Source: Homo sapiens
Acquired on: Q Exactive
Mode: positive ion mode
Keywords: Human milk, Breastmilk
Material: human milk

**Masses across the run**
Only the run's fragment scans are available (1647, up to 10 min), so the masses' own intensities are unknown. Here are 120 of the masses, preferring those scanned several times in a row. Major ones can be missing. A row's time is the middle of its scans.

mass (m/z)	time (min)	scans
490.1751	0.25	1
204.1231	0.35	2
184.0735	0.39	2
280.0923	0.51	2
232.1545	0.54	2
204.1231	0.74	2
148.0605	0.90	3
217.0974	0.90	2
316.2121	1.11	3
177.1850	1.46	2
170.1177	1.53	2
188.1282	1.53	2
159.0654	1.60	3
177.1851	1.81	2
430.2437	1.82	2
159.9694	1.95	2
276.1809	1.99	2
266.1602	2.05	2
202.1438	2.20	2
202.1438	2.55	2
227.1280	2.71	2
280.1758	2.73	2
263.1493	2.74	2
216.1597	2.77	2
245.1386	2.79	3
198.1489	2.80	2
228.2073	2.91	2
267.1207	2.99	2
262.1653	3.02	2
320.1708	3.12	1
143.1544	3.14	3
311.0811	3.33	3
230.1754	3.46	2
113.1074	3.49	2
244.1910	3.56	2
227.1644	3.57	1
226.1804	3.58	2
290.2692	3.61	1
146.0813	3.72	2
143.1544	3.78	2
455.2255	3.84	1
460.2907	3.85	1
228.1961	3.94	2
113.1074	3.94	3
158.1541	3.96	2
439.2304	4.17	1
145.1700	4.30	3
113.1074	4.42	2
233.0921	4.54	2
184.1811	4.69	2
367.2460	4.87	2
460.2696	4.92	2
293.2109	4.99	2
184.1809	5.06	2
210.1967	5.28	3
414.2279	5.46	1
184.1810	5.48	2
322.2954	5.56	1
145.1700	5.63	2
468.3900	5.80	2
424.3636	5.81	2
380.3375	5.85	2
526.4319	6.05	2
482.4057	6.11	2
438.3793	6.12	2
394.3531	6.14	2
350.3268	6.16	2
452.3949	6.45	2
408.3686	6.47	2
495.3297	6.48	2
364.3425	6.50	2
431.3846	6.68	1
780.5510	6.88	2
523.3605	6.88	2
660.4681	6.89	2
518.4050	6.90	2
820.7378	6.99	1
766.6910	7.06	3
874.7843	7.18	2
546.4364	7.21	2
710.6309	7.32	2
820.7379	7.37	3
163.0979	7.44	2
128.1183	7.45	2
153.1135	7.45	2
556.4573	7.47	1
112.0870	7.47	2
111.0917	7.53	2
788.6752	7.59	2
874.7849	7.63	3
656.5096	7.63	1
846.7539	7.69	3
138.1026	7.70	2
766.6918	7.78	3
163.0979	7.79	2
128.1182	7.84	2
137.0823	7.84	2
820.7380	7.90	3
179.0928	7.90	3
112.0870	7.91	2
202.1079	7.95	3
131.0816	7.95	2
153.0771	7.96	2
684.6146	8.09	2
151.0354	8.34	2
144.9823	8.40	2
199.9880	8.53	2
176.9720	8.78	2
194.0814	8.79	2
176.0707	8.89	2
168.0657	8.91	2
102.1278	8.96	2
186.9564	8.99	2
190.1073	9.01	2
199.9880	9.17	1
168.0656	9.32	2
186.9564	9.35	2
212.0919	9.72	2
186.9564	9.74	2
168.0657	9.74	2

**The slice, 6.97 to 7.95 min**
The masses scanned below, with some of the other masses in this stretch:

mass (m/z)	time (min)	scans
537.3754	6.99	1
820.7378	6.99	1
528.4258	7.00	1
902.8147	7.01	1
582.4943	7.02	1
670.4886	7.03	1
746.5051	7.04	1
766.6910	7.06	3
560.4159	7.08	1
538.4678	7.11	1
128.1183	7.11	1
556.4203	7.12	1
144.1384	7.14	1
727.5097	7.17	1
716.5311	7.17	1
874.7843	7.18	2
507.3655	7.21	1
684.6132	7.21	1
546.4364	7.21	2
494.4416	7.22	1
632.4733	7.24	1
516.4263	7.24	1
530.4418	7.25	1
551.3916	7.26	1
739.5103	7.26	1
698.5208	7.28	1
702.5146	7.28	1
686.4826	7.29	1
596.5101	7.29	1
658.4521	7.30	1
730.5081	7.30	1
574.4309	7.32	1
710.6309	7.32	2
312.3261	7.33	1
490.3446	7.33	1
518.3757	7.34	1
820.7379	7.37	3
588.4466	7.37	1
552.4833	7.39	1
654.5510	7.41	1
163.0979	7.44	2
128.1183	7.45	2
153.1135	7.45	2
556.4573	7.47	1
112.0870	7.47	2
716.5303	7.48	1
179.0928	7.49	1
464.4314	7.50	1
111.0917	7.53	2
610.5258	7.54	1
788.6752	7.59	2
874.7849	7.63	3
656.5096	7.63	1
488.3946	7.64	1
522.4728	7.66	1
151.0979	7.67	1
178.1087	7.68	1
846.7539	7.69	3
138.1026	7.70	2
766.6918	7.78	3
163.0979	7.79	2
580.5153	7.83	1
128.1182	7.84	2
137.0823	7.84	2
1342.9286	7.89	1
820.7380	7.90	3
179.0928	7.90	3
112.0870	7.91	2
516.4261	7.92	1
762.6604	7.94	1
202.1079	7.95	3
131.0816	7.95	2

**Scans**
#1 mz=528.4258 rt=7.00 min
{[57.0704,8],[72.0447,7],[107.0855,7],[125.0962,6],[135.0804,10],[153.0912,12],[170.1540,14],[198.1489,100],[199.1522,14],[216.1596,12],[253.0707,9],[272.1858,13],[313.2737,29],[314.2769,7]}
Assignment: C30H58NO6+; most likely C30H57NO6 as [M+H]+. No structure assigned. Likely class: Glycerolipids.
Peak assignments:
  313.2737 = C19H37O3+
  272.1858 = C14H26NO4+
  216.1596 = C11H22NO3+
  198.1489 = C11H20NO2+
  170.1540 = C10H20NO+
  153.0912 = C9H13O2+
  135.0804 = C9H11O+
  125.0962 = C8H13O+
  107.0855 = C8H11+
  72.0447 = C3H6NO+
  57.0704 = C4H9+

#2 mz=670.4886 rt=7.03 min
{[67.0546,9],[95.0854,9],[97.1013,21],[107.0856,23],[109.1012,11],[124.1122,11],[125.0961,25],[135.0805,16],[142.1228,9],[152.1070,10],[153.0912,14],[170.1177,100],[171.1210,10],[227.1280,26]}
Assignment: C37H68NO9+; most likely C37H67NO9 as [M+H]+. No structure assigned. Likely class: Glycerolipids.
Peak assignments:
  227.1280 = C12H19O4+
  170.1177 = C9H16NO2+
  153.0912 = C9H13O2+
  152.1070 = C9H14NO+
  142.1228 = C8H16NO+
  135.0805 = C9H11O+
  125.0961 = C8H13O+
  124.1122 = C8H14N+
  109.1012 = C8H13+
  107.0856 = C8H11+
  97.1013 = C7H13+
  95.0854 = C7H11+
  67.0546 = C5H7+

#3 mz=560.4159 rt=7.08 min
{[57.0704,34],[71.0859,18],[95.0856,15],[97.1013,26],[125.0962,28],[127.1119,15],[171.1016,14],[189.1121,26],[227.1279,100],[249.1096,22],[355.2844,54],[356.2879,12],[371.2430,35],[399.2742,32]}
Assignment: Best ion formula, uncertain: C30H58NO8+.
Peak assignments:
  399.2742 = C22H39O6+
  371.2430 = C20H35O6+
  355.2844 = C21H39O4+
  227.1279 = C12H19O4+
  189.1121 = C9H17O4+
  171.1016 = C9H15O3+
  127.1119 = C8H15O+
  125.0962 = C8H13O+
  97.1013 = C7H13+
  95.0856 = C7H11+
  71.0859 = C5H11+
  57.0704 = C4H9+

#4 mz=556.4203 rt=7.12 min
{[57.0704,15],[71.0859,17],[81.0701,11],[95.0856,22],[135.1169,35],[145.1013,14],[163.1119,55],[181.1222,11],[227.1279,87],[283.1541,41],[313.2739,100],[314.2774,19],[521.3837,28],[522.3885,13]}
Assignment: C31H58NO7+; most likely C31H54O7 as [M+NH4]+. No structure assigned. Likely class: Glycerolipids.
Peak assignments:
  521.3837 = C31H53O6+ loss of H2O + NH3
  313.2739 = C19H37O3+
  283.1541 = C15H23O5+
  227.1279 = C12H19O4+
  181.1222 = C11H17O2+
  163.1119 = C11H15O+
  145.1013 = C11H13+
  135.1169 = C10H15+
  95.0856 = C7H11+
  81.0701 = C6H9+
  71.0859 = C5H11+
  57.0704 = C4H9+

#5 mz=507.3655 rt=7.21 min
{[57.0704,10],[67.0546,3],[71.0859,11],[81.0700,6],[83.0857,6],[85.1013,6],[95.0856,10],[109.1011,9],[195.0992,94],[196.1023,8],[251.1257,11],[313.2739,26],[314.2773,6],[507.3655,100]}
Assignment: Best ion formula, uncertain: C28H52NaO6+.
Peak assignments:
  507.3655 = C28H52NaO6+ precursor
  313.2739 = C19H37O3+
  251.1257 = C12H20NaO4+
  195.0992 = C9H16NaO3+
  109.1011 = C8H13+
  95.0856 = C7H11+
  85.1013 = C6H13+
  83.0857 = C6H11+
  81.0700 = C6H9+
  71.0859 = C5H11+
  57.0704 = C4H9+

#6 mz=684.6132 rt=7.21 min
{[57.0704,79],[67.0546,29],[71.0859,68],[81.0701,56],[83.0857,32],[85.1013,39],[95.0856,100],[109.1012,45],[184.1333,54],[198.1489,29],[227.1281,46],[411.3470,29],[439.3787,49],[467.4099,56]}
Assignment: Composition C41H82NO6+; not identified further. Likely class: Glycerolipids.
Peak assignments:
  467.4099 = C29H55O4+
  439.3787 = C27H51O4+
  411.3470 = C25H47O4+
  227.1281 = C12H19O4+
  198.1489 = C11H20NO2+
  184.1333 = C10H18NO2+
  109.1012 = C8H13+
  95.0856 = C7H11+
  85.1013 = C6H13+
  83.0857 = C6H11+
  81.0701 = C6H9+
  71.0859 = C5H11+
  67.0546 = C5H7+
  57.0704 = C4H9+

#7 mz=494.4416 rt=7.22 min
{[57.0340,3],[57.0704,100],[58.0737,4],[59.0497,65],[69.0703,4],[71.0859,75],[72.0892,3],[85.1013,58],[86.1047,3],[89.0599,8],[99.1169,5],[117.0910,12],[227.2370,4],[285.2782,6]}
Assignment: C27H60NO6+; most likely C27H56O6 as [M+NH4]+. No structure assigned. Likely class: Organooxygen compounds.
Candidates for C27H56O6 [M+NH4]+, with the chance of each:
  CCCCCCCCCCCCOCC(C)OCC(C)OCC(C)OCC(C)OCC(C)O (in silico) (0.19)
  CCCCCCCCCCCCOC(C)COC(C)COC(C)COC(C)COC(C)CO (0.12)
  other (0.69)
Peak assignments:
  117.0910 = C6H13O2+
  99.1169 = C7H15+
  85.1013 = C6H13+
  71.0859 = C5H11+
  59.0497 = C3H7O+
  57.0704 = C4H9+

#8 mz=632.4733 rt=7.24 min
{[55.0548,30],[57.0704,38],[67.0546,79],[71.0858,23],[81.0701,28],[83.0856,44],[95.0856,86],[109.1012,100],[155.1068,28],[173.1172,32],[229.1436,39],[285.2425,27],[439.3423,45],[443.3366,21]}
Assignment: Tentatively CCCCCCCCCC(=O)OCC(COC(=O)CCCCCCCCC)OC(=O)CCCCCOC(=O)C(C)COC or a related isomer (C34H62O9, [M+NH4]+).
Peak assignments:
  443.3366 = C25H47O6+
  439.3423 = C26H47O5+
  285.2425 = C17H33O3+
  229.1436 = C12H21O4+
  173.1172 = C9H17O3+
  155.1068 = C9H15O2+
  109.1012 = C8H13+
  95.0856 = C7H11+
  83.0856 = C6H11+
  81.0701 = C6H9+
  71.0858 = C5H11+
  67.0546 = C5H7+
  57.0704 = C4H9+
  55.0548 = C4H7+

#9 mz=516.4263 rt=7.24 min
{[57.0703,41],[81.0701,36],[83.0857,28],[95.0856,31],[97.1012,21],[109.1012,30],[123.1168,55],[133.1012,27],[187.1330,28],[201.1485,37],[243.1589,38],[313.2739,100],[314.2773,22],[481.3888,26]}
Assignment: Best ion formula, uncertain: C29H58NO6+.
Peak assignments:
  481.3888 = C29H53O5+ loss of H2O + NH3
  313.2739 = C19H37O3+
  243.1589 = C13H23O4+
  201.1485 = C11H21O3+
  187.1330 = C10H19O3+
  133.1012 = C10H13+
  123.1168 = C9H15+
  109.1012 = C8H13+
  97.1012 = C7H13+
  95.0856 = C7H11+
  83.0857 = C6H11+
  81.0701 = C6H9+
  57.0703 = C4H9+

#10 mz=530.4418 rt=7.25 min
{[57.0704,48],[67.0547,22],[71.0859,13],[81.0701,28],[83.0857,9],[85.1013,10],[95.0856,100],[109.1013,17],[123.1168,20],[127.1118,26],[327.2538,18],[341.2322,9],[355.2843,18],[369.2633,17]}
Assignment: Best ion formula, uncertain: C30H60NO6+.
Peak assignments:
  355.2843 = C21H39O4+
  327.2538 = C19H35O4+
  127.1118 = C8H15O+
  123.1168 = C9H15+
  109.1013 = C8H13+
  95.0856 = C7H11+
  85.1013 = C6H13+
  83.0857 = C6H11+
  81.0701 = C6H9+
  71.0859 = C5H11+
  67.0547 = C5H7+
  57.0704 = C4H9+

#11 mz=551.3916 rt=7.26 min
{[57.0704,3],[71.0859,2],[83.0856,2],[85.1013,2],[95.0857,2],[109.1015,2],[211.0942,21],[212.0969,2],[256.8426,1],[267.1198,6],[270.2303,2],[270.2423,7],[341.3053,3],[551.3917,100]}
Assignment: Best ion formula, uncertain: C30H56NaO7+.
Peak assignments:
  551.3917 = C30H56NaO7+ precursor
  341.3053 = C21H41O3+
  267.1198 = C12H20NaO5+
  211.0942 = C9H16NaO4+
  109.1015 = C8H13+
  95.0857 = C7H11+
  85.1013 = C6H13+
  83.0856 = C6H11+
  71.0859 = C5H11+
  57.0704 = C4H9+

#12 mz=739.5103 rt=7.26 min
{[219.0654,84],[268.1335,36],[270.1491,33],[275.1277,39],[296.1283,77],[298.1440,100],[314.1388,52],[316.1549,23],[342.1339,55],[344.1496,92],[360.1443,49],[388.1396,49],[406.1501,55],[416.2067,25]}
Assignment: Unknown.

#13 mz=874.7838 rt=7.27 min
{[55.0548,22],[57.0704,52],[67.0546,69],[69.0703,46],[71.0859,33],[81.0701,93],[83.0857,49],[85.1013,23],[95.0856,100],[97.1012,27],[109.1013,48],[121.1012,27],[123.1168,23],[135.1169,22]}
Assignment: Best ion formula, uncertain: C55H104NO6+.
Peak assignments:
  135.1169 = C10H15+
  123.1168 = C9H15+
  121.1012 = C9H13+
  109.1013 = C8H13+
  97.1012 = C7H13+
  95.0856 = C7H11+
  85.1013 = C6H13+
  83.0857 = C6H11+
  81.0701 = C6H9+
  71.0859 = C5H11+
  69.0703 = C5H9+
  67.0546 = C5H7+
  57.0704 = C4H9+
  55.0548 = C4H7+

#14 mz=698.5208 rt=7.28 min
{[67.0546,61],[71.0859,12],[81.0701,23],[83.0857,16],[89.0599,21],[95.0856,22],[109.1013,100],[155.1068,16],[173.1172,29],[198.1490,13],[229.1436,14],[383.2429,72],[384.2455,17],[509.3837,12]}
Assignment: Best ion formula, uncertain: C39H72NO9+. Another ion of the same compound would help confirm this.
Peak assignments:
  509.3837 = C30H53O6+
  383.2429 = C21H35O6+
  229.1436 = C12H21O4+
  198.1490 = C11H20NO2+
  173.1172 = C9H17O3+
  155.1068 = C9H15O2+
  109.1013 = C8H13+
  95.0856 = C7H11+
  83.0857 = C6H11+
  81.0701 = C6H9+
  71.0859 = C5H11+
  67.0546 = C5H7+

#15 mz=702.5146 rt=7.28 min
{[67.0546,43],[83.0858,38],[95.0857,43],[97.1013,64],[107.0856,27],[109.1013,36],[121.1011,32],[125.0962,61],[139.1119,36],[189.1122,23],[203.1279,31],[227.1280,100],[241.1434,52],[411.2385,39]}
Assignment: Tentative formulas, best first: C38H72NO10+, score 0.75. Assuming C38H72NO10+: fragment formulas: 241.1434 C13H21O4+, 227.1280 C12H19O4+, 203.1279 C10H19O4+, 189.1122 C9H17O4+, 139.1119 C9H15O+, 125.0962 C8H13O+, 121.1011 C9H13+, 109.1013 C8H13+, 107.0856 C8H11+, 97.1013 C7H13+, 95.0857 C7H11+, 83.0858 C6H11+, 67.0546 C5H7+.

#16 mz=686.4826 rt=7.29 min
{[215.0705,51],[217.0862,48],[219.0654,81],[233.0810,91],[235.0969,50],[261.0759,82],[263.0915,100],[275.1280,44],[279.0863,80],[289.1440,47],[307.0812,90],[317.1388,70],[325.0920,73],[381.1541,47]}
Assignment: Best ion formula, uncertain: C37H68NO10+. This scan alone may not settle the call.
Peak assignments:
  325.0920 = C15H17O8+
  317.1388 = C18H21O5+
  307.0812 = C15H15O7+
  289.1440 = C17H21O4+
  279.0863 = C14H15O6+
  275.1280 = C16H19O4+
  263.0915 = C14H15O5+
  261.0759 = C14H13O5+
  235.0969 = C13H15O4+
  233.0810 = C13H13O4+
  219.0654 = C12H11O4+
  217.0862 = C13H13O3+
  215.0705 = C13H11O3+

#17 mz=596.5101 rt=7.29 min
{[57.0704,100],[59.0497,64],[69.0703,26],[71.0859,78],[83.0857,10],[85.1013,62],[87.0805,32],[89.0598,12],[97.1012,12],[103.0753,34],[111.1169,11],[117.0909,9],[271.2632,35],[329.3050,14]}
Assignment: Tentatively CCCCCCCCCCCCCOCC(C)OCC(C)OCC(C)OCC(C)OCC(C)OCCOCCO or a related isomer (C32H66O8, [M+NH4]+). Likely class: Organooxygen compounds.
Candidates for C32H66O8 [M+NH4]+, with the chance of each:
  CCCCCCCCCCCCCOCC(C)OCC(C)OCC(C)OCC(C)OCC(C)OCCOCCO (0.24)
  CCCCCCCCCCCCCCOCC(C)OCC(C)OCC(C)OCC(C)OCCOCCOCCO (0.03)
  other (0.73)
Peak assignments:
  271.2632 = C17H35O2+
  117.0909 = C6H13O2+
  111.1169 = C8H15+
  103.0753 = C5H11O2+
  97.1012 = C7H13+
  87.0805 = C5H11O+
  85.1013 = C6H13+
  83.0857 = C6H11+
  71.0859 = C5H11+
  69.0703 = C5H9+
  59.0497 = C3H7O+
  57.0704 = C4H9+

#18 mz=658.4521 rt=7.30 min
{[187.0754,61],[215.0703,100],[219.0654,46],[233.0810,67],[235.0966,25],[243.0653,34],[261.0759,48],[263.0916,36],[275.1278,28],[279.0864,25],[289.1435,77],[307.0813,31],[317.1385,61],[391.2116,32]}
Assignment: Unknown.

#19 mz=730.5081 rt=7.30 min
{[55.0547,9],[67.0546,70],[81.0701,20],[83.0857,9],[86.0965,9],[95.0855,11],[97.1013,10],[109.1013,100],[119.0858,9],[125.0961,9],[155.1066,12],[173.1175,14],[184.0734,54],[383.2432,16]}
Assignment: By mass alone: 173.1175 C9H17O3+, 155.1066 C9H15O2+, 125.0961 C8H13O+, 119.0858 C9H11+, 109.1013 C8H13+, 97.1013 C7H13+, 95.0855 C7H11+, 86.0965 C5H12N+, 83.0857 C6H11+, 81.0701 C6H9+, 67.0546 C5H7+, 55.0547 C4H7+.

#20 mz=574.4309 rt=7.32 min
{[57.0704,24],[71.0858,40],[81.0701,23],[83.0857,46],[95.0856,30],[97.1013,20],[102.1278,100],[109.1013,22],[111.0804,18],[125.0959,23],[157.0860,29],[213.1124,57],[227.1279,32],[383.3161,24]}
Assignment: Tentative formulas, best first: C31H60NO8+, score 0.39. By mass alone: 157.0860 C8H13O3+, 125.0959 C8H13O+, 111.0804 C7H11O+, 109.1013 C8H13+, 102.1278 C6H16N+, 97.1013 C7H13+, 95.0856 C7H11+, 83.0857 C6H11+, 81.0701 C6H9+, 71.0858 C5H11+, 57.0704 C4H9+.

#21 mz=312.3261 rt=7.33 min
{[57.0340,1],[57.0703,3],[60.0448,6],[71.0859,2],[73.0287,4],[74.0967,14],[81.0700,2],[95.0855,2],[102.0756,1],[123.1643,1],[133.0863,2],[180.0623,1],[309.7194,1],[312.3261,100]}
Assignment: Tentatively N,N-diethylhexadecanamide, CCCCCCCCCCCCCCCC(=O)N(CC)CC or a related isomer (C20H41NO, [M+H]+). Likely class: Fatty Acyls.
Peak assignments:
  312.3261 = C20H42NO+ precursor
  95.0855 = C7H11+
  81.0700 = C6H9+
  74.0967 = C4H12N+
  71.0859 = C5H11+
  60.0448 = C2H6NO+
  57.0703 = C4H9+
  57.0340 = C3H5O+

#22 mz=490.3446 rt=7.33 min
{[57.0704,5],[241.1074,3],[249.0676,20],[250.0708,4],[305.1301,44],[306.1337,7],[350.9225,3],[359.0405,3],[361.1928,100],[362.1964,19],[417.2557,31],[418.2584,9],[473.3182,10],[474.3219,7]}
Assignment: Best ion formula, uncertain: C29H49NO3P+. Likely class: Benzene and substituted derivatives.
Peak assignments:
  473.3182 = C29H46O3P+ loss of NH3
  417.2557 = C25H38O3P+ loss of C4H11N
  361.1928 = C21H30O3P+
  305.1301 = C17H22O3P+
  249.0676 = C13H14O3P+
  57.0704 = C4H9+

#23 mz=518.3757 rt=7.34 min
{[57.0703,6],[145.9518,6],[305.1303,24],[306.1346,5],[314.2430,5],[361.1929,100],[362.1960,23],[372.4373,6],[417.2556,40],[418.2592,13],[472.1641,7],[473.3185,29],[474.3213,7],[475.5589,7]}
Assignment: Precursor loses C2H7N to 473.3185. By mass alone: 57.0703 C4H9+.

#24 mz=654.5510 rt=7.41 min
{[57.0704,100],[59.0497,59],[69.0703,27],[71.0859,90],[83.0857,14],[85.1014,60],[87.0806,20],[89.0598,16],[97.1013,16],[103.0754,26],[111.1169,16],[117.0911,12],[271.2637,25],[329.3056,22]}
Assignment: Tentatively CCCCCCCCCCCCCCOCC(C)OCC(C)OCC(C)OCC(C)OCC(C)OCCOCCOCCO or a related isomer (C35H72O9, [M+NH4]+).
Candidates for C35H72O9 [M+NH4]+, with the chance of each:
  CCCCCCCCCCCCCCOCC(C)OCC(C)OCC(C)OCC(C)OCC(C)OCCOCCOCCO (0.33)
  CCCCCCCCCCCCCCCOCC(C)OCC(C)OCC(C)OCC(C)OCCOCCOCCOCCO (0.10)
  CCCCCCCCCCCCCOCC(C)OCC(C)OCC(C)OCC(C)OCC(C)OCC(C)OCCOCCO (0.07)
  other (0.50)
Peak assignments:
  329.3056 = C20H41O3+
  271.2637 = C17H35O2+
  117.0911 = C6H13O2+
  111.1169 = C8H15+
  103.0754 = C5H11O2+
  97.1013 = C7H13+
  87.0806 = C5H11O+
  85.1014 = C6H13+
  83.0857 = C6H11+
  71.0859 = C5H11+
  69.0703 = C5H9+
  59.0497 = C3H7O+
  57.0704 = C4H9+

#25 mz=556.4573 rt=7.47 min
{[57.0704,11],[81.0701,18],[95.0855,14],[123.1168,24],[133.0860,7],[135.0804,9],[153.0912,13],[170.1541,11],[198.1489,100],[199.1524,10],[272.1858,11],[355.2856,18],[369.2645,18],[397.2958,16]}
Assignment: Best ion formula, uncertain: C32H62NO6+.
Peak assignments:
  397.2958 = C23H41O5+
  369.2645 = C21H37O5+
  355.2856 = C21H39O4+
  272.1858 = C14H26NO4+
  198.1489 = C11H20NO2+
  170.1541 = C10H20NO+
  153.0912 = C9H13O2+
  135.0804 = C9H11O+
  123.1168 = C9H15+
  95.0855 = C7H11+
  81.0701 = C6H9+
  57.0704 = C4H9+

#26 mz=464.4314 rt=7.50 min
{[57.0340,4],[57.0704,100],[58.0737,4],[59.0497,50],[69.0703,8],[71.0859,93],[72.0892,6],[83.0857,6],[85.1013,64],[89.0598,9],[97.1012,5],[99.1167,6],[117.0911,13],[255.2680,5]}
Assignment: C26H58NO5+; most likely C26H54O5 as [M+NH4]+. No structure assigned. Likely class: Organooxygen compounds.
Candidates for C26H54O5 [M+NH4]+, with the chance of each:
  CCCCCCCCCCCCCCOCC(C)OCC(C)OCC(C)OCC(C)O (in silico) (0.15)
  other (0.85)
Peak assignments:
  255.2680 = C17H35O+
  117.0911 = C6H13O2+
  99.1167 = C7H15+
  97.1012 = C7H13+
  85.1013 = C6H13+
  83.0857 = C6H11+
  71.0859 = C5H11+
  69.0703 = C5H9+
  59.0497 = C3H7O+
  57.0704 = C4H9+

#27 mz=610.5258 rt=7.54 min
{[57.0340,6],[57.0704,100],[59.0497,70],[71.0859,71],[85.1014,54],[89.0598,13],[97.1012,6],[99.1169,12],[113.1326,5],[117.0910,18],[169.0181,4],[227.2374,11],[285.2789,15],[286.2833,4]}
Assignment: C33H72NO8+; most likely C33H68O8 as [M+NH4]+. No structure assigned. Likely class: Organooxygen compounds.
Candidates for C33H68O8 [M+NH4]+, with the chance of each:
  CCCCCCCCCCCCOCC(C)OCC(C)OCC(C)OCC(C)OCC(C)OCC(C)OCC(C)O (in silico) (0.13)
  CCCCCCCCCCCCOC(C)COC(C)COC(C)COC(C)COC(C)COC(C)COC(C)CO (in silico) (0.04)
  other (0.83)
Peak assignments:
  285.2789 = C18H37O2+
  227.2374 = C15H31O+
  117.0910 = C6H13O2+
  113.1326 = C8H17+
  99.1169 = C7H15+
  97.1012 = C7H13+
  85.1014 = C6H13+
  71.0859 = C5H11+
  59.0497 = C3H7O+
  57.0704 = C4H9+
  57.0340 = C3H5O+

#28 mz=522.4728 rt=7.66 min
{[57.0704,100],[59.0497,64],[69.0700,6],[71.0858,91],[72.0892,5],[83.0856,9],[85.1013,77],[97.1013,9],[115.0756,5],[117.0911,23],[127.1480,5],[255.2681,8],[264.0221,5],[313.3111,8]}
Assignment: C29H64NO6+; most likely C29H60O6 as [M+NH4]+. No structure assigned. Likely class: Organooxygen compounds.
Candidates for C29H60O6 [M+NH4]+, with the chance of each:
  CCCCCCCCCCCCCCOCC(C)OCC(C)OCC(C)OCC(C)OCC(C)O (in silico) (0.15)
  other (0.85)
Peak assignments:
  255.2681 = C17H35O+
  127.1480 = C9H19+
  117.0911 = C6H13O2+
  115.0756 = C6H11O2+
  97.1013 = C7H13+
  85.1013 = C6H13+
  83.0856 = C6H11+
  71.0858 = C5H11+
  69.0700 = C5H9+
  59.0497 = C3H7O+
  57.0704 = C4H9+

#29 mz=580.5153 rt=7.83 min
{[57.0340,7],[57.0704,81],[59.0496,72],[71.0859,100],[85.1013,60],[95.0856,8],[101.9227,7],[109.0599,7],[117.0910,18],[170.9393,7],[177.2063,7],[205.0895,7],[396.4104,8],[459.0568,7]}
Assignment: C32H70NO7+; most likely C32H66O7 as [M+NH4]+. No structure assigned. Likely class: Organooxygen compounds.
Candidates for C32H66O7 [M+NH4]+, with the chance of each:
  CCCCCCCCCCCCCCOCC(C)OCC(C)OCC(C)OCC(C)OCC(C)OCC(C)O (in silico) (0.20)
  other (0.80)
Peak assignments:
  117.0910 = C6H13O2+
  95.0856 = C7H11+
  85.1013 = C6H13+
  71.0859 = C5H11+
  59.0496 = C3H7O+
  57.0704 = C4H9+
  57.0340 = C3H5O+

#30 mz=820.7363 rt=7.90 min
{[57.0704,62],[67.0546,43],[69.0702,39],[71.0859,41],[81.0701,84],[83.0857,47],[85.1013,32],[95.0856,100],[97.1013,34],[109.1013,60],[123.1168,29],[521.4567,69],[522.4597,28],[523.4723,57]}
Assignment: C51H98NO6+; most likely C51H94O6 as [M+NH4]+. No structure assigned. Likely class: Glycerolipids.
Peak assignments:
  523.4723 = C33H63O4+
  521.4567 = C33H61O4+
  123.1168 = C9H15+
  109.1013 = C8H13+
  97.1013 = C7H13+
  95.0856 = C7H11+
  85.1013 = C6H13+
  83.0857 = C6H11+
  81.0701 = C6H9+
  71.0859 = C5H11+
  69.0702 = C5H9+
  67.0546 = C5H7+
  57.0704 = C4H9+

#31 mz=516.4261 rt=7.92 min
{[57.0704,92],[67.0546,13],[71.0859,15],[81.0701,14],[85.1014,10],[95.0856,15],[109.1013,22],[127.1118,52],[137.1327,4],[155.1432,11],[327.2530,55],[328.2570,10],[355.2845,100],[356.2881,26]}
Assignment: C29H58NO6+; most likely C29H54O6 as [M+NH4]+. No structure assigned. Likely class: Glycerolipids.
Peak assignments:
  355.2845 = C21H39O4+
  327.2530 = C19H35O4+
  155.1432 = C10H19O+
  127.1118 = C8H15O+
  109.1013 = C8H13+
  95.0856 = C7H11+
  85.1014 = C6H13+
  81.0701 = C6H9+
  71.0859 = C5H11+
  67.0546 = C5H7+
  57.0704 = C4H9+

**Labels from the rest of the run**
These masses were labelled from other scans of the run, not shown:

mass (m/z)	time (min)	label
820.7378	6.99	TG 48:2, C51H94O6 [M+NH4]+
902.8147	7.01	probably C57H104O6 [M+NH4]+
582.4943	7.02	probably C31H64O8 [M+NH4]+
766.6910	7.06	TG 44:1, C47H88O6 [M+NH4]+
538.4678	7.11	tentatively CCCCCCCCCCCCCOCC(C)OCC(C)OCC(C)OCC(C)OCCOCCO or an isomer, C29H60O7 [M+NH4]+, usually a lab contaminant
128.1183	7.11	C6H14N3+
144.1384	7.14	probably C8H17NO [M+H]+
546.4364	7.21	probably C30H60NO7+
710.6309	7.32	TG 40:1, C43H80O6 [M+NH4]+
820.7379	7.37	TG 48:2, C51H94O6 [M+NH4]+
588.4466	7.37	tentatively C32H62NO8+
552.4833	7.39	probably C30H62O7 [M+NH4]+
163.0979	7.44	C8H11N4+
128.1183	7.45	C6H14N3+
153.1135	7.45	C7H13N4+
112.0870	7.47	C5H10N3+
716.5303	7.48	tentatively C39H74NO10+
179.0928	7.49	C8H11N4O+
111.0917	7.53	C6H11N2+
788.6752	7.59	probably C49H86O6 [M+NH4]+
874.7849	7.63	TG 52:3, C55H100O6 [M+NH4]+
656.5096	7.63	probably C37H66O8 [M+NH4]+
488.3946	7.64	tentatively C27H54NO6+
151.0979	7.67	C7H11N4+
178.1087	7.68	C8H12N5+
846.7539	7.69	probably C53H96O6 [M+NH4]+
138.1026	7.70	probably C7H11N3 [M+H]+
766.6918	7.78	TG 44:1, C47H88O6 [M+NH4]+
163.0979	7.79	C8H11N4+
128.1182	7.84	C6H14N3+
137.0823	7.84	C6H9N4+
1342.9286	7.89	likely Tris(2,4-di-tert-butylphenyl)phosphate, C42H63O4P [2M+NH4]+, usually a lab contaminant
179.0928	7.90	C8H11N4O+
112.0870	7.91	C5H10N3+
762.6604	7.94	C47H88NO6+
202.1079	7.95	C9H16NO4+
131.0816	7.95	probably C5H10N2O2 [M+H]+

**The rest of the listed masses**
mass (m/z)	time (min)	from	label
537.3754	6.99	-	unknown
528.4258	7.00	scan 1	probably C30H57NO6 [M+H]+
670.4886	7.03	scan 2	probably C37H67NO9 [M+H]+
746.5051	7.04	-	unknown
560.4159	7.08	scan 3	tentatively C30H58NO8+
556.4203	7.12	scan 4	probably C31H54O7 [M+NH4]+
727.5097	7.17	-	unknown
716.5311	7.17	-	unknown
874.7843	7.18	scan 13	tentatively C55H104NO6+
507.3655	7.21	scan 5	tentatively C28H52NaO6+
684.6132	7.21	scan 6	C41H82NO6+
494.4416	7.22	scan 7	probably C27H56O6 [M+NH4]+
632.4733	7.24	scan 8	tentatively CCCCCCCCCC(=O)OCC(COC(=O)CCCCCCCCC)OC(=O)CCCCCOC(=O)C(C)COC or an isomer, C34H62O9 [M+NH4]+
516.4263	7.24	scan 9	tentatively C29H58NO6+
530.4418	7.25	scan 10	tentatively C30H60NO6+
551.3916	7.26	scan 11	tentatively C30H56NaO7+
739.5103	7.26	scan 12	unknown
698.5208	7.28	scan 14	tentatively C39H72NO9+
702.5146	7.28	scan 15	unknown
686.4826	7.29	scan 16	tentatively C37H68NO10+
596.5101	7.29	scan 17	tentatively CCCCCCCCCCCCCOCC(C)OCC(C)OCC(C)OCC(C)OCC(C)OCCOCCO or an isomer, C32H66O8 [M+NH4]+, usually a lab contaminant
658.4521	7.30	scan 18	unknown
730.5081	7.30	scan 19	unknown
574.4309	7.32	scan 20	unknown
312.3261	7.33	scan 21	tentatively N,N-diethylhexadecanamide or an isomer, C20H41NO [M+H]+, usually a lab contaminant
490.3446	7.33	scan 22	tentatively C29H49NO3P+
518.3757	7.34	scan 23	unknown
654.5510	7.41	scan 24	tentatively CCCCCCCCCCCCCCOCC(C)OCC(C)OCC(C)OCC(C)OCC(C)OCCOCCOCCO or an isomer, C35H72O9 [M+NH4]+, usually a lab contaminant
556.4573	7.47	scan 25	tentatively C32H62NO6+
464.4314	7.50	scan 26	probably C26H54O5 [M+NH4]+
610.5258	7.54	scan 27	probably C33H68O8 [M+NH4]+
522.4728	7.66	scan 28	probably C29H60O6 [M+NH4]+
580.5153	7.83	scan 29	probably C32H66O7 [M+NH4]+
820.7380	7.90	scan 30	probably C51H94O6 [M+NH4]+
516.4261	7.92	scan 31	probably C29H54O6 [M+NH4]+